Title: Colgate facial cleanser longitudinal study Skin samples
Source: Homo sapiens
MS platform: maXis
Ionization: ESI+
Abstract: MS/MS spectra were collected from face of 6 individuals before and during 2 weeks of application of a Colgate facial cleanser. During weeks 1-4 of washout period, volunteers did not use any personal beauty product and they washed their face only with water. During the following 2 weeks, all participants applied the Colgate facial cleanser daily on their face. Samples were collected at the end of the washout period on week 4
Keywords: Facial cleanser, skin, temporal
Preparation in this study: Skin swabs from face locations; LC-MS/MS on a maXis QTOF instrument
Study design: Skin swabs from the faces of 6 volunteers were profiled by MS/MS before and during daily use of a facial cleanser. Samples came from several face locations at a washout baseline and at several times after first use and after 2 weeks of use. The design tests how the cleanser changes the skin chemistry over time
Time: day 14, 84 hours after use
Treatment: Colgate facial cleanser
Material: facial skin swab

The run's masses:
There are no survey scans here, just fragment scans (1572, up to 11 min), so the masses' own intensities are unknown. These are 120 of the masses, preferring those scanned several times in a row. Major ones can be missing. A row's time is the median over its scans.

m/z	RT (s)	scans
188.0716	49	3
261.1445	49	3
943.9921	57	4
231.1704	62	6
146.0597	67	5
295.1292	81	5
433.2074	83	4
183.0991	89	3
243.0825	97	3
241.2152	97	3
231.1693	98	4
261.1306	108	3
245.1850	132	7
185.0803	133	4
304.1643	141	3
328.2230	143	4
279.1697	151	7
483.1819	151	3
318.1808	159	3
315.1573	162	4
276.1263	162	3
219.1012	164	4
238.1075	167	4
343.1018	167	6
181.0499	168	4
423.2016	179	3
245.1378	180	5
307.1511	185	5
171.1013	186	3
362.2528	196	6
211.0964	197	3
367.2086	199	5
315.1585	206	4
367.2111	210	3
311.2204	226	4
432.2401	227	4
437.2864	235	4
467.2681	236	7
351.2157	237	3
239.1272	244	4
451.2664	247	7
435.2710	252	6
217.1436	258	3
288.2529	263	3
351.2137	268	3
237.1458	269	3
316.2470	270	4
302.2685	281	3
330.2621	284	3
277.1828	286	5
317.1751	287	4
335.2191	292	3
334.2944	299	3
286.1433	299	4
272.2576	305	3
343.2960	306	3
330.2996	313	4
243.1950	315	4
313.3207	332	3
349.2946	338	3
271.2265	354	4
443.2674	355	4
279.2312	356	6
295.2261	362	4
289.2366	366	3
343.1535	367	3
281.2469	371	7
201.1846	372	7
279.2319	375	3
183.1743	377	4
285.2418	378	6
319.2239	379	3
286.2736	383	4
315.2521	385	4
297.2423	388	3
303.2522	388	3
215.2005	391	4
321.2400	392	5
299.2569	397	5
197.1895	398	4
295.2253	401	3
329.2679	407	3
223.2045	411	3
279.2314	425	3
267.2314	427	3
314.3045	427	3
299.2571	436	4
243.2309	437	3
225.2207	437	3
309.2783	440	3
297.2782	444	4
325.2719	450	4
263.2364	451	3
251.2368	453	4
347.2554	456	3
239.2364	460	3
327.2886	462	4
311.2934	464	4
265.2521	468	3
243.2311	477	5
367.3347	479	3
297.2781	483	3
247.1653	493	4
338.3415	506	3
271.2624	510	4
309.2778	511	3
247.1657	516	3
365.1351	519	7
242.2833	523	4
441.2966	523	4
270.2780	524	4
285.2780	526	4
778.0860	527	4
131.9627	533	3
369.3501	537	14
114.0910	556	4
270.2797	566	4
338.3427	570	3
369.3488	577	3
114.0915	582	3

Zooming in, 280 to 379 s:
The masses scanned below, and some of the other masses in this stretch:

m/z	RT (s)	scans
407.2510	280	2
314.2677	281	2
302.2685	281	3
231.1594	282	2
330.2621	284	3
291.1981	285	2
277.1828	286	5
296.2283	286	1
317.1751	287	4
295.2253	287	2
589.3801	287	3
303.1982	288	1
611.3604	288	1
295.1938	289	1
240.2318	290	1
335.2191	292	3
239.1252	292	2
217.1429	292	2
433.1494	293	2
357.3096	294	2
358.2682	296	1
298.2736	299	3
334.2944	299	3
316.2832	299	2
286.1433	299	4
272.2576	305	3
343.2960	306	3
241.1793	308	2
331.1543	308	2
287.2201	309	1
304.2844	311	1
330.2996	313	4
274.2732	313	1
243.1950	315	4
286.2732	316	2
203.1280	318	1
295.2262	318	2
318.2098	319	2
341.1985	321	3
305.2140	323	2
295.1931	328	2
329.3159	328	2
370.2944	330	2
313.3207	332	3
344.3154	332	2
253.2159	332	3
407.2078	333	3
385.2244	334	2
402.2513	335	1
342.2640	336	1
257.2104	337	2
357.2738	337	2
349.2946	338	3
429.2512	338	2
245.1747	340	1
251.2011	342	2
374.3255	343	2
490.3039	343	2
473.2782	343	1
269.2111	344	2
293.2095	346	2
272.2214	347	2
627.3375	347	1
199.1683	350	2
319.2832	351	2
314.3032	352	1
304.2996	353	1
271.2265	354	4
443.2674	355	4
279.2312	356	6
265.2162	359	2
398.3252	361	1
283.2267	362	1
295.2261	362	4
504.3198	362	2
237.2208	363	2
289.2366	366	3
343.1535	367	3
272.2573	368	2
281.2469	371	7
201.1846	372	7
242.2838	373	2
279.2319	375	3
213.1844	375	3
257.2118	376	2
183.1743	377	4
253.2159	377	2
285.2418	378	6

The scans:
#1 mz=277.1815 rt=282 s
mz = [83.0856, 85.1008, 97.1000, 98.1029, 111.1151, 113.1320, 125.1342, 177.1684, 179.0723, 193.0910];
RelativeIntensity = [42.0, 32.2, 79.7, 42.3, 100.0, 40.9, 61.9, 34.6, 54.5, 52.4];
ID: Ion formula probably C17H25O3+. A better scan would help confirm this. Some main peaks are unassigned, so the spectrum may be mixed.

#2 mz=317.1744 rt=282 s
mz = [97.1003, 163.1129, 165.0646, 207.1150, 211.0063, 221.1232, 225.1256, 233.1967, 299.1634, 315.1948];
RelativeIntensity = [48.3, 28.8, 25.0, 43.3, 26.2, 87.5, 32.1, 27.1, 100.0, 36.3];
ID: Neutral losses: H2O to 299.1634. Fragment formulas: 299.1634 C19H23O3+, 97.1003 C7H13+. Ion formula probably C19H25O4+.

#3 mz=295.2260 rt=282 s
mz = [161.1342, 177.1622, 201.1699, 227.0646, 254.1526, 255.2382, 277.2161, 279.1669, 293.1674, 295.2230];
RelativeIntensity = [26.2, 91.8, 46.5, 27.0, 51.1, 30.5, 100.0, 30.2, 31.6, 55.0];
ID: Neutral losses: H2O to 277.2161. No confident formula. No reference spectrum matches.

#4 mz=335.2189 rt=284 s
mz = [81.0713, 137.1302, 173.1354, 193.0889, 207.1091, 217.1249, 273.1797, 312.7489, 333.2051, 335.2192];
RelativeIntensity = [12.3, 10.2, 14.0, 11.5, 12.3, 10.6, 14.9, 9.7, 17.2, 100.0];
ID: Ion formula probably C18H32NaO4+. A better scan would help confirm this.

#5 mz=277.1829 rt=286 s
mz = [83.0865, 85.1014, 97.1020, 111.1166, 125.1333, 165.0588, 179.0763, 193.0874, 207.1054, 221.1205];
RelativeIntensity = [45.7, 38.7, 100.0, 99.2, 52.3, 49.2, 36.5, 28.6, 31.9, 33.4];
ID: Neutral losses: C4H8 to 221.1205. Assigned product ions: 165.0588 C6H13O3S+, 125.1333 C9H17+, 111.1166 C8H15+, 97.1020 C7H13+. Ion formula probably C14H29O3S+. Estimated probability 0.64.

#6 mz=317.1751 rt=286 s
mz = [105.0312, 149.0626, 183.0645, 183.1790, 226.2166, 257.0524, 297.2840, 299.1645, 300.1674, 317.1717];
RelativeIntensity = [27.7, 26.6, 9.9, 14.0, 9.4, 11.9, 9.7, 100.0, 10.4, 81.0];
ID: Neutral losses: H2O to 299.1645. No confident formula. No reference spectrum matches.

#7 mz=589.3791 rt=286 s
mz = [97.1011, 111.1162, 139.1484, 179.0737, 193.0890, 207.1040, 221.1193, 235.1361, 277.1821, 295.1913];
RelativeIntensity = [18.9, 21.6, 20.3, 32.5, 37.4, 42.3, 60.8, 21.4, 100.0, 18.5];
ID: Assigned ions: 235.1361 C11H23O3S+, 221.1193 C10H21O3S+, 207.1040 C9H19O3S+, 193.0890 C8H17O3S+, 179.0737 C7H15O3S+, 111.1162 C8H15+. Composition C28H61O8S2+; not identified further. Estimated probability 0.96.

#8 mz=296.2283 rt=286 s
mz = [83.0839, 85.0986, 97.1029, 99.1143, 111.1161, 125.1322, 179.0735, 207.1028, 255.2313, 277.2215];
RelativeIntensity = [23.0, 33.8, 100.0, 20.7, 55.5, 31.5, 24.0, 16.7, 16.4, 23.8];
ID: Fragments with one fitting formula: 125.1322 C9H17+, 111.1161 C8H15+. No confident formula. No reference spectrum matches.

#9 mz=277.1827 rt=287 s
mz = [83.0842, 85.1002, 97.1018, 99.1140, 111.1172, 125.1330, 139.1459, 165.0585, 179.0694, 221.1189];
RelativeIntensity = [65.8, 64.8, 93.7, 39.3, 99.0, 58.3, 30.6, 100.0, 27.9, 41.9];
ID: C14H29O3S+; most likely C14H28O3S as [M+H]+. No structure assigned. A better scan would help confirm this. Estimated probability 0.72.
Structure candidates, most likely first:
- sodium-tetradecyl-sulfate, CCCCC(CC)CCC(CC(C)C)OS(=O)(=O)O as [M+H-H2O]+ 0.15
- 4,4-bis(2-methylpropyl)cyclohexane-1-sulfonic acid, CC(C)CC1(CC(C)C)CCC(S(=O)(=O)O)CC1 as [M+H]+ 0.05
- not listed 0.80

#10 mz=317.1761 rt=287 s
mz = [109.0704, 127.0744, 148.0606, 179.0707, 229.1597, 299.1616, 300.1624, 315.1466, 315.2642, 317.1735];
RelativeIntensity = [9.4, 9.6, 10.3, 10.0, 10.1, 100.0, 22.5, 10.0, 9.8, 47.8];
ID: Composition C19H25O4+; not identified further. A better scan would help confirm this.

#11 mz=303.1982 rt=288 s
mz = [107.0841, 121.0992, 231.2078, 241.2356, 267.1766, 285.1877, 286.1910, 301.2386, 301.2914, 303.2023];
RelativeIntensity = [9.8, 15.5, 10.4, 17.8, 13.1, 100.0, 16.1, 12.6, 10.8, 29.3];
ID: Neutral losses: H2O to 285.1877, 2 H2O to 267.1766. Fragment formulas: 285.1877 C16H29O2S+, 267.1766 C16H27OS+. Ion formula probably C16H31O3S+. Estimated probability 0.63.
Structure candidates for C16H30O3S [M+H]+, most likely first:
- CCCCCCCCC1(O)CC2CCCC(C1)S2(=O)=O 0.14
- CCCCCCCCCC1(O)CC2CCC(C1)S2(=O)=O 0.09
- not listed 0.77

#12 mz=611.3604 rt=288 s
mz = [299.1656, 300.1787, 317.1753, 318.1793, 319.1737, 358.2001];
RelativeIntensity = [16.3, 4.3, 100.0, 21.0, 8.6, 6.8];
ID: Ion formula probably C28H60NaO8S2+. Estimated probability 0.67.

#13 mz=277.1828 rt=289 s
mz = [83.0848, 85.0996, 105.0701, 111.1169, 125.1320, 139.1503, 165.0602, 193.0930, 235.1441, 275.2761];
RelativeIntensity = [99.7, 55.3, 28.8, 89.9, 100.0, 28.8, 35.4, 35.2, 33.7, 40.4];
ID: Assigned product ions: 125.1320 C9H17+, 111.1169 C8H15+, 83.0848 C6H11+. Ion formula probably C14H29O3S+.

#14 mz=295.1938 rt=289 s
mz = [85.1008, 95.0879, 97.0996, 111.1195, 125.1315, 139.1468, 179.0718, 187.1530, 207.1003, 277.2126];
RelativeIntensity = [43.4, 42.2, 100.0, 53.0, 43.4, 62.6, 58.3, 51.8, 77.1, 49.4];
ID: Fragment formulas: 187.1530 C11H23S+, 139.1468 C10H19+, 125.1315 C9H17+, 85.1008 C6H13+. Ion formula probably C14H31O4S+. Some main peaks are unassigned, so the spectrum may be mixed.

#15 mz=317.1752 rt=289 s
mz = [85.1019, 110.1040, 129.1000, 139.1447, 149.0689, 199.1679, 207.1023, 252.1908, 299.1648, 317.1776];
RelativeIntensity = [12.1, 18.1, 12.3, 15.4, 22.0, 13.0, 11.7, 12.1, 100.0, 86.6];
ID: Neutral losses: H2O to 299.1648. Ion formula probably C19H25O4+. A better scan would help confirm this.

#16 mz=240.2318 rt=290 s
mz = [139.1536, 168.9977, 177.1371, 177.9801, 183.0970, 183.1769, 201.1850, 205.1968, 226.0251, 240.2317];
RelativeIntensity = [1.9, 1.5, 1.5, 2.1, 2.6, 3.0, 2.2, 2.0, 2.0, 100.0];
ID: Composition C15H30NO+; not identified further. A better scan would help confirm this.

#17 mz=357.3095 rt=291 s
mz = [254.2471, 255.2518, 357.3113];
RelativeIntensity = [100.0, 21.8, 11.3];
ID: [M+H]+ of C20H40N2O3; a weak lead is carboxymethyl-dimethyl-[3-(tridecanoylamino)propyl]azanium, CCCCCCCCCCCCC(=O)NCCC[N+](C)(C)CC(=O)[O-] or something close to it. Estimated probability 0.60.

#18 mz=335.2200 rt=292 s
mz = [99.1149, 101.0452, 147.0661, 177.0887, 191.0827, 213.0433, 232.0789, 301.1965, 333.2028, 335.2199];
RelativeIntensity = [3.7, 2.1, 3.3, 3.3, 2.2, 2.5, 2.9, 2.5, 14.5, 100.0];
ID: Ion formula probably C18H32NaO4+. A better scan would help confirm this.

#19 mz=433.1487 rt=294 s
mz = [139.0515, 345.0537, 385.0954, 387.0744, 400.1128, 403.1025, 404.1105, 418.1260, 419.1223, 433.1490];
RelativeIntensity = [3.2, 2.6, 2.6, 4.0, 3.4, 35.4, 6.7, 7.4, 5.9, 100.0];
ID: C22H25O9+; most likely C22H24O9 as [M+H]+. No structure assigned. Estimated probability 0.98. Likely class: Flavonoids.

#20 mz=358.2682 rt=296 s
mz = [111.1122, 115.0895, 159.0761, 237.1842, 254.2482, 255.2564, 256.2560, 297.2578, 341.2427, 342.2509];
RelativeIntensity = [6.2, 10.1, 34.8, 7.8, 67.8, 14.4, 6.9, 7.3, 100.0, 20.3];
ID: Fragment formulas: 341.2427 C18H33N2O4+, 254.2482 C16H32NO+. C18H36N3O4+; most likely C18H35N3O4 as [M+H]+. No structure assigned. Estimated probability 0.92.
Structure candidates for C18H35N3O4 [M+H]+, most likely first:
- Citrulline-C12:0, CCCCCCCCCCCC(=O)NC(CCCNC(N)=O)C(=O)O (in silico) 0.12
- not listed 0.88

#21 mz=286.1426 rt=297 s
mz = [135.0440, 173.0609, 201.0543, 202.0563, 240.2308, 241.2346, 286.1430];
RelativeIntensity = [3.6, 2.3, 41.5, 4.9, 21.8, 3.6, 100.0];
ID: Fragment formulas: 201.0543 C12H9O3+, 173.0609 C11H9O2+, 135.0440 C8H7O2+. Composition C17H20NO3+; not identified further. Estimated probability 1.00. Likely class: Benzodioxoles.

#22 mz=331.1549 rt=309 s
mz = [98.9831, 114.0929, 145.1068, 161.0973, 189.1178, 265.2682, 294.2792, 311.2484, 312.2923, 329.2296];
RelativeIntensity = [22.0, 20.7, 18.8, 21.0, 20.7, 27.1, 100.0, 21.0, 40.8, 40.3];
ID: Ion formula probably C14H28NaO5S+. A better scan would help confirm this. Some main peaks are unassigned, so the spectrum may be mixed.

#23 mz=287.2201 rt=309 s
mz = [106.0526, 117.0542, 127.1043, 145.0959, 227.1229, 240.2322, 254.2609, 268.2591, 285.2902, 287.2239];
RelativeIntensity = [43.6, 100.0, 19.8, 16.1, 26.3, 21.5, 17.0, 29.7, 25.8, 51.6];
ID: Ion formula probably C16H31O4+. A better scan would help confirm this. Some main peaks are unassigned, so the spectrum may be mixed.

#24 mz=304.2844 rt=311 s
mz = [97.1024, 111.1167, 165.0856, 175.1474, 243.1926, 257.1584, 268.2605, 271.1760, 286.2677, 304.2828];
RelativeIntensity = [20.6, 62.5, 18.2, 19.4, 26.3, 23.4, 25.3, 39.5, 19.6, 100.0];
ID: Ion formula probably C17H38NO3+.

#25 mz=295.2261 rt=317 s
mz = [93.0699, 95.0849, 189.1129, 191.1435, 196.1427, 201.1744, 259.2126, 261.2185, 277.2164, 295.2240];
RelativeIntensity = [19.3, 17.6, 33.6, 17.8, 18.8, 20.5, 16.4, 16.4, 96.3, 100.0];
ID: Assigned ions: 277.2164 C18H29O2+, 191.1435 C13H19O+, 93.0699 C7H9+. Composition C18H31O3+; not identified further. Estimated probability 0.98.

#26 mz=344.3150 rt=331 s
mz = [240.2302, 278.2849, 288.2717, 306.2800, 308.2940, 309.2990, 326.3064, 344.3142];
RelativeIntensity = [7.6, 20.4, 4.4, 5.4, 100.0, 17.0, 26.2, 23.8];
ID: C20H42NO3+; most likely C20H41NO3 as [M+H]+. No structure assigned. Estimated probability 0.96.

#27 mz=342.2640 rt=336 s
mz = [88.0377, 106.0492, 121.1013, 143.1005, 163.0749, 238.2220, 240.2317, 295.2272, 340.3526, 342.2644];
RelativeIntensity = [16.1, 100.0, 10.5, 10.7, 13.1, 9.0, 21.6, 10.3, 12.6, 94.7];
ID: Assigned ions: 240.2317 C15H30NO+, 163.0749 C10H11O2+, 106.0492 C3H8NO3+. Composition C19H36NO4+; not identified further. Estimated probability 0.98.

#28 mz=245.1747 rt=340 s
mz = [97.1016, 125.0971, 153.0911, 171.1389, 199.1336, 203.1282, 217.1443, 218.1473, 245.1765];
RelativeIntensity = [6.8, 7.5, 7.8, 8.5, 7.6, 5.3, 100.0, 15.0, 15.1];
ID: Assigned ions: 217.1443 C11H21O4+, 199.1336 C11H19O3+, 171.1389 C10H19O2+, 125.0971 C8H13O+. [M+H]+ of C13H24O4. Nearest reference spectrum Diethyl azelate, C(CCCCCCC(=O)OCC)C(=O)OCC; the fit is partial, so an isomer is as likely.

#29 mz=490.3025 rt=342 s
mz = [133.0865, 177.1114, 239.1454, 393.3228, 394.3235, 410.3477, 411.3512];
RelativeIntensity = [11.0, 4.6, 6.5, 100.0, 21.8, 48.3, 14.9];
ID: Assigned ions: 393.3228 C21H45O6+, 133.0865 C6H13O3+. C21H48NO9S+; most likely C21H44O9S as [M+NH4]+. No structure assigned. Estimated probability 0.91. Likely class: Organic sulfuric acids and derivatives.
Structure candidates for C21H44O9S [M+NH4]+, most likely first:
- CCCCCCCCCCCOCCOCCOCCOCCOCCOS(=O)(=O)O (in silico) 0.17
- not listed 0.83

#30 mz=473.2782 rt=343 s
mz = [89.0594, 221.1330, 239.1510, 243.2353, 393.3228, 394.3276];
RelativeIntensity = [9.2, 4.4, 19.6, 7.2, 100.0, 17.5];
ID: Elutes with scan 29, and together they fit one molecule, C21H44O9S, as [M+NH4]+ there and [M+H]+ here. The ion is then C21H45O9S+.

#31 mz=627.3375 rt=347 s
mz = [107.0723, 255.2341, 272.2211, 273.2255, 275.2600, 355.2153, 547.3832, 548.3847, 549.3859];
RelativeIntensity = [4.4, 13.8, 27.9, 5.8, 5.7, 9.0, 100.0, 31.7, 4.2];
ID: C27H56NaO12S+; most likely C27H56O12S as [M+Na]+. No structure assigned. Estimated probability 0.90. Likely class: Organic sulfuric acids and derivatives. This ion alone may not settle the call.

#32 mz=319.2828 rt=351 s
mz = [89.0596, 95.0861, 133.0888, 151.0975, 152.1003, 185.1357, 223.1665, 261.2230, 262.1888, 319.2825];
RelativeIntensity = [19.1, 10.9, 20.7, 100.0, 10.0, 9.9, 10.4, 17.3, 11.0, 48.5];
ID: Assigned product ions: 151.0975 C6H15O4+, 95.0861 C7H11+. C18H39O4+; most likely C18H38O4 as [M+H]+. No structure assigned. Estimated probability 0.95. Likely class: Organooxygen compounds.
Structure candidates for C18H38O4 [M+H]+, most likely first:
- Triethylene Glycol Monododecyl Ether, CCCCCCCCCCCCOCCOCCOCCO 0.18
- not listed 0.82

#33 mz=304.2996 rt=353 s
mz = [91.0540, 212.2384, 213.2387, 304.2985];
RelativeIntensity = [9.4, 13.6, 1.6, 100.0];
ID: Assigned product ions: 212.2384 C14H30N+, 91.0540 C7H7+. [M]+ of C21H38N: Benzododecinium, CCCCCCCCCCCC[N+](C)(C)Cc1ccccc1, or an isomer much like it. Estimated probability 0.96. Likely class: Benzene and substituted derivatives.

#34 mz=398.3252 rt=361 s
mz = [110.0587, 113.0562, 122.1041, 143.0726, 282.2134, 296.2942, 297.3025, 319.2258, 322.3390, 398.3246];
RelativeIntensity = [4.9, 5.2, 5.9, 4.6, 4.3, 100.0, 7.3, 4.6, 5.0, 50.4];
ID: Peaks explained: 296.2942 C19H38NO+, 110.0587 C6H8NO+. Ion formula probably C23H44NO4+. Estimated probability 0.58.

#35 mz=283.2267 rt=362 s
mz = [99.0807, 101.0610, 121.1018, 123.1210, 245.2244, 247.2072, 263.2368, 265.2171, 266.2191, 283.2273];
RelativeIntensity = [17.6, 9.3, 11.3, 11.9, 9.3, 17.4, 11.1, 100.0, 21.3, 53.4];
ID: Assigned product ions: 265.2171 C17H29O2+, 247.2072 C17H27O+, 99.0807 C6H11O+. Composition C17H31O3+; not identified further. Estimated probability 0.99.

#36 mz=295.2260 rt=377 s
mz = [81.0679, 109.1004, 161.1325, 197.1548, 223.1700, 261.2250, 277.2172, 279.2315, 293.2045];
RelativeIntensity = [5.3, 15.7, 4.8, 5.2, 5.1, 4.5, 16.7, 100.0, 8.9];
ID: Neutral losses: H2O to 277.2172. Assigned ions: 277.2172 C18H29O2+, 223.1700 C14H23O2+, 197.1548 C12H21O2+, 109.1004 C8H13+. Composition C18H31O3+; not identified further.

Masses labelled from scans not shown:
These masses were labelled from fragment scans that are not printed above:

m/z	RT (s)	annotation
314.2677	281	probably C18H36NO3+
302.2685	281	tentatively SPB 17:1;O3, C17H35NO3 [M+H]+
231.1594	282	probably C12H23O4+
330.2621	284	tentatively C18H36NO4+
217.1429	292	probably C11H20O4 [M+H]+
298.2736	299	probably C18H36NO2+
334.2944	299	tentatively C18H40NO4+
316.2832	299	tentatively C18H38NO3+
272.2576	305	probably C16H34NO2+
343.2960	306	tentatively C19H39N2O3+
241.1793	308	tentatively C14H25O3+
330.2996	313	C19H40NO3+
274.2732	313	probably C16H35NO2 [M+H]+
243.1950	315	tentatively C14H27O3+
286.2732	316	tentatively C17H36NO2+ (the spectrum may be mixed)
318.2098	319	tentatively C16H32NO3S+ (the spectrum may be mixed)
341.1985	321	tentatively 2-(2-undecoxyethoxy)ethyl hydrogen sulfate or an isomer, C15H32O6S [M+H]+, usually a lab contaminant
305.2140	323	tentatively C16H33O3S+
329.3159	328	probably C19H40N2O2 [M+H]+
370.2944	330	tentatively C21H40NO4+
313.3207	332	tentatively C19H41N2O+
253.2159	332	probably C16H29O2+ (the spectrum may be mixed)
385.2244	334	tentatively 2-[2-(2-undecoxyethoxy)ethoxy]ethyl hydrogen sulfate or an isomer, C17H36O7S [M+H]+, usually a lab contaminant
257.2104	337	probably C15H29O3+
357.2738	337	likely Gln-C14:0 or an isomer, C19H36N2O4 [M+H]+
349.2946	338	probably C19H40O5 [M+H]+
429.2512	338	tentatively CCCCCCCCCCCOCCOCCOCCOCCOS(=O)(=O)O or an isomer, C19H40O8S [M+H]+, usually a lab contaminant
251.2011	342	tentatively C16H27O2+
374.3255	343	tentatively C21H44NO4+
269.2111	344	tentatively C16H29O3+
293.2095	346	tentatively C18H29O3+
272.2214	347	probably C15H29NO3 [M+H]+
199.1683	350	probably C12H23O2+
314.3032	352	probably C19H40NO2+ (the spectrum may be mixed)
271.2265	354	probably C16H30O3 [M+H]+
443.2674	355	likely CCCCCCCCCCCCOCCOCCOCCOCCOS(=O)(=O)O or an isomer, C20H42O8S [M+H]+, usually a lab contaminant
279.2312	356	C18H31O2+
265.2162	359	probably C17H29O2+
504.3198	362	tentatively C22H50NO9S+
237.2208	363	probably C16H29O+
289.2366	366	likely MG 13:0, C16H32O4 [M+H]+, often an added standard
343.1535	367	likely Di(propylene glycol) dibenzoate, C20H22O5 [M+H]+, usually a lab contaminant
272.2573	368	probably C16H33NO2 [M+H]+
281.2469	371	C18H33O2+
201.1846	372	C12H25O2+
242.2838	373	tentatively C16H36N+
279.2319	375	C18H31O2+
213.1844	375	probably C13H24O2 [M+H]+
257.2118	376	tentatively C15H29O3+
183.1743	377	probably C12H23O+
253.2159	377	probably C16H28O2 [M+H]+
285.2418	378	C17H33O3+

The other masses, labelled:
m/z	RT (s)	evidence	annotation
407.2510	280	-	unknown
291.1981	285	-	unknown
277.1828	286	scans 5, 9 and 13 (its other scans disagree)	probably C14H28O3S [M+H]+
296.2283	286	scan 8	unknown
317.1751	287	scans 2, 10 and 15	tentatively C19H25O4+
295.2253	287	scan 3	unknown
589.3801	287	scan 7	C28H61O8S2+
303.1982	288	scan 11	tentatively C16H31O3S+
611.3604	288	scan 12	tentatively C28H60NaO8S2+
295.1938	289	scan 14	tentatively C14H31O4S+ (the spectrum may be mixed)
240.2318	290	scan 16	probably C15H30NO+
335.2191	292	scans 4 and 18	tentatively C18H32NaO4+
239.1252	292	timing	probably [M+Na]+ of the molecule that gives 217.1429 (C11H20O4)
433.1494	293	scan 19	probably C22H24O9 [M+H]+
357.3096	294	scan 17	tentatively carboxymethyl-dimethyl-[3-(tridecanoylamino)propyl]azanium or an isomer, C20H40N2O3 [M+H]+, usually a lab contaminant
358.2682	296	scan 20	probably C18H35N3O4 [M+H]+
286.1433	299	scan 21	C17H20NO3+
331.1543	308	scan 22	tentatively C14H28NaO5S+ (the spectrum may be mixed)
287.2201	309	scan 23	tentatively C16H31O4+ (the spectrum may be mixed)
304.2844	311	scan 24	tentatively C17H38NO3+
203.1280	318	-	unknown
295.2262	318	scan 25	C18H31O3+
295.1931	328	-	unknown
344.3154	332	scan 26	probably C20H41NO3 [M+H]+
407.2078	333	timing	probably [M+Na]+ of the molecule that gives 385.2244 (C17H36O7S), usually a lab contaminant
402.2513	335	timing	probably [M+NH4]+ of the molecule that gives 385.2244 (C17H36O7S), usually a lab contaminant
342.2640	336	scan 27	C19H36NO4+
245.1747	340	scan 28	tentatively Diethyl azelate or an isomer, C13H24O4 [M+H]+, usually a lab contaminant
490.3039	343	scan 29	probably C21H44O9S [M+NH4]+
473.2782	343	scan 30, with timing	probably [M+H]+ of the molecule that gives 490.3039 (C21H44O9S)
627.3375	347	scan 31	probably C27H56O12S [M+Na]+
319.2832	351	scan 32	probably C18H38O4 [M+H]+
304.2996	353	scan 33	Benzododecinium or an isomer, C21H38N [M]+, usually a lab contaminant
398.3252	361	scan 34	tentatively C23H44NO4+
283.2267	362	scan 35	C17H31O3+
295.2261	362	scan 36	probably C18H31O3+

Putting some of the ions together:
- At 292 s, 2 masses probably come from one molecule, C11H20O4: 217.1429 [M+H]+ and 239.1252 [M+Na]+.
- At 334 s, 3 masses probably come from one molecule, tentatively 2-[2-(2-undecoxyethoxy)ethoxy]ethyl hydrogen sulfate or an isomer (C17H36O7S), usually a lab contaminant: 385.2244 [M+H]+, 407.2078 [M+Na]+ and 402.2513 [M+NH4]+.
- At 343 s, 2 masses probably come from one molecule, C21H44O9S: 490.3039 [M+NH4]+ and 473.2782 [M+H]+.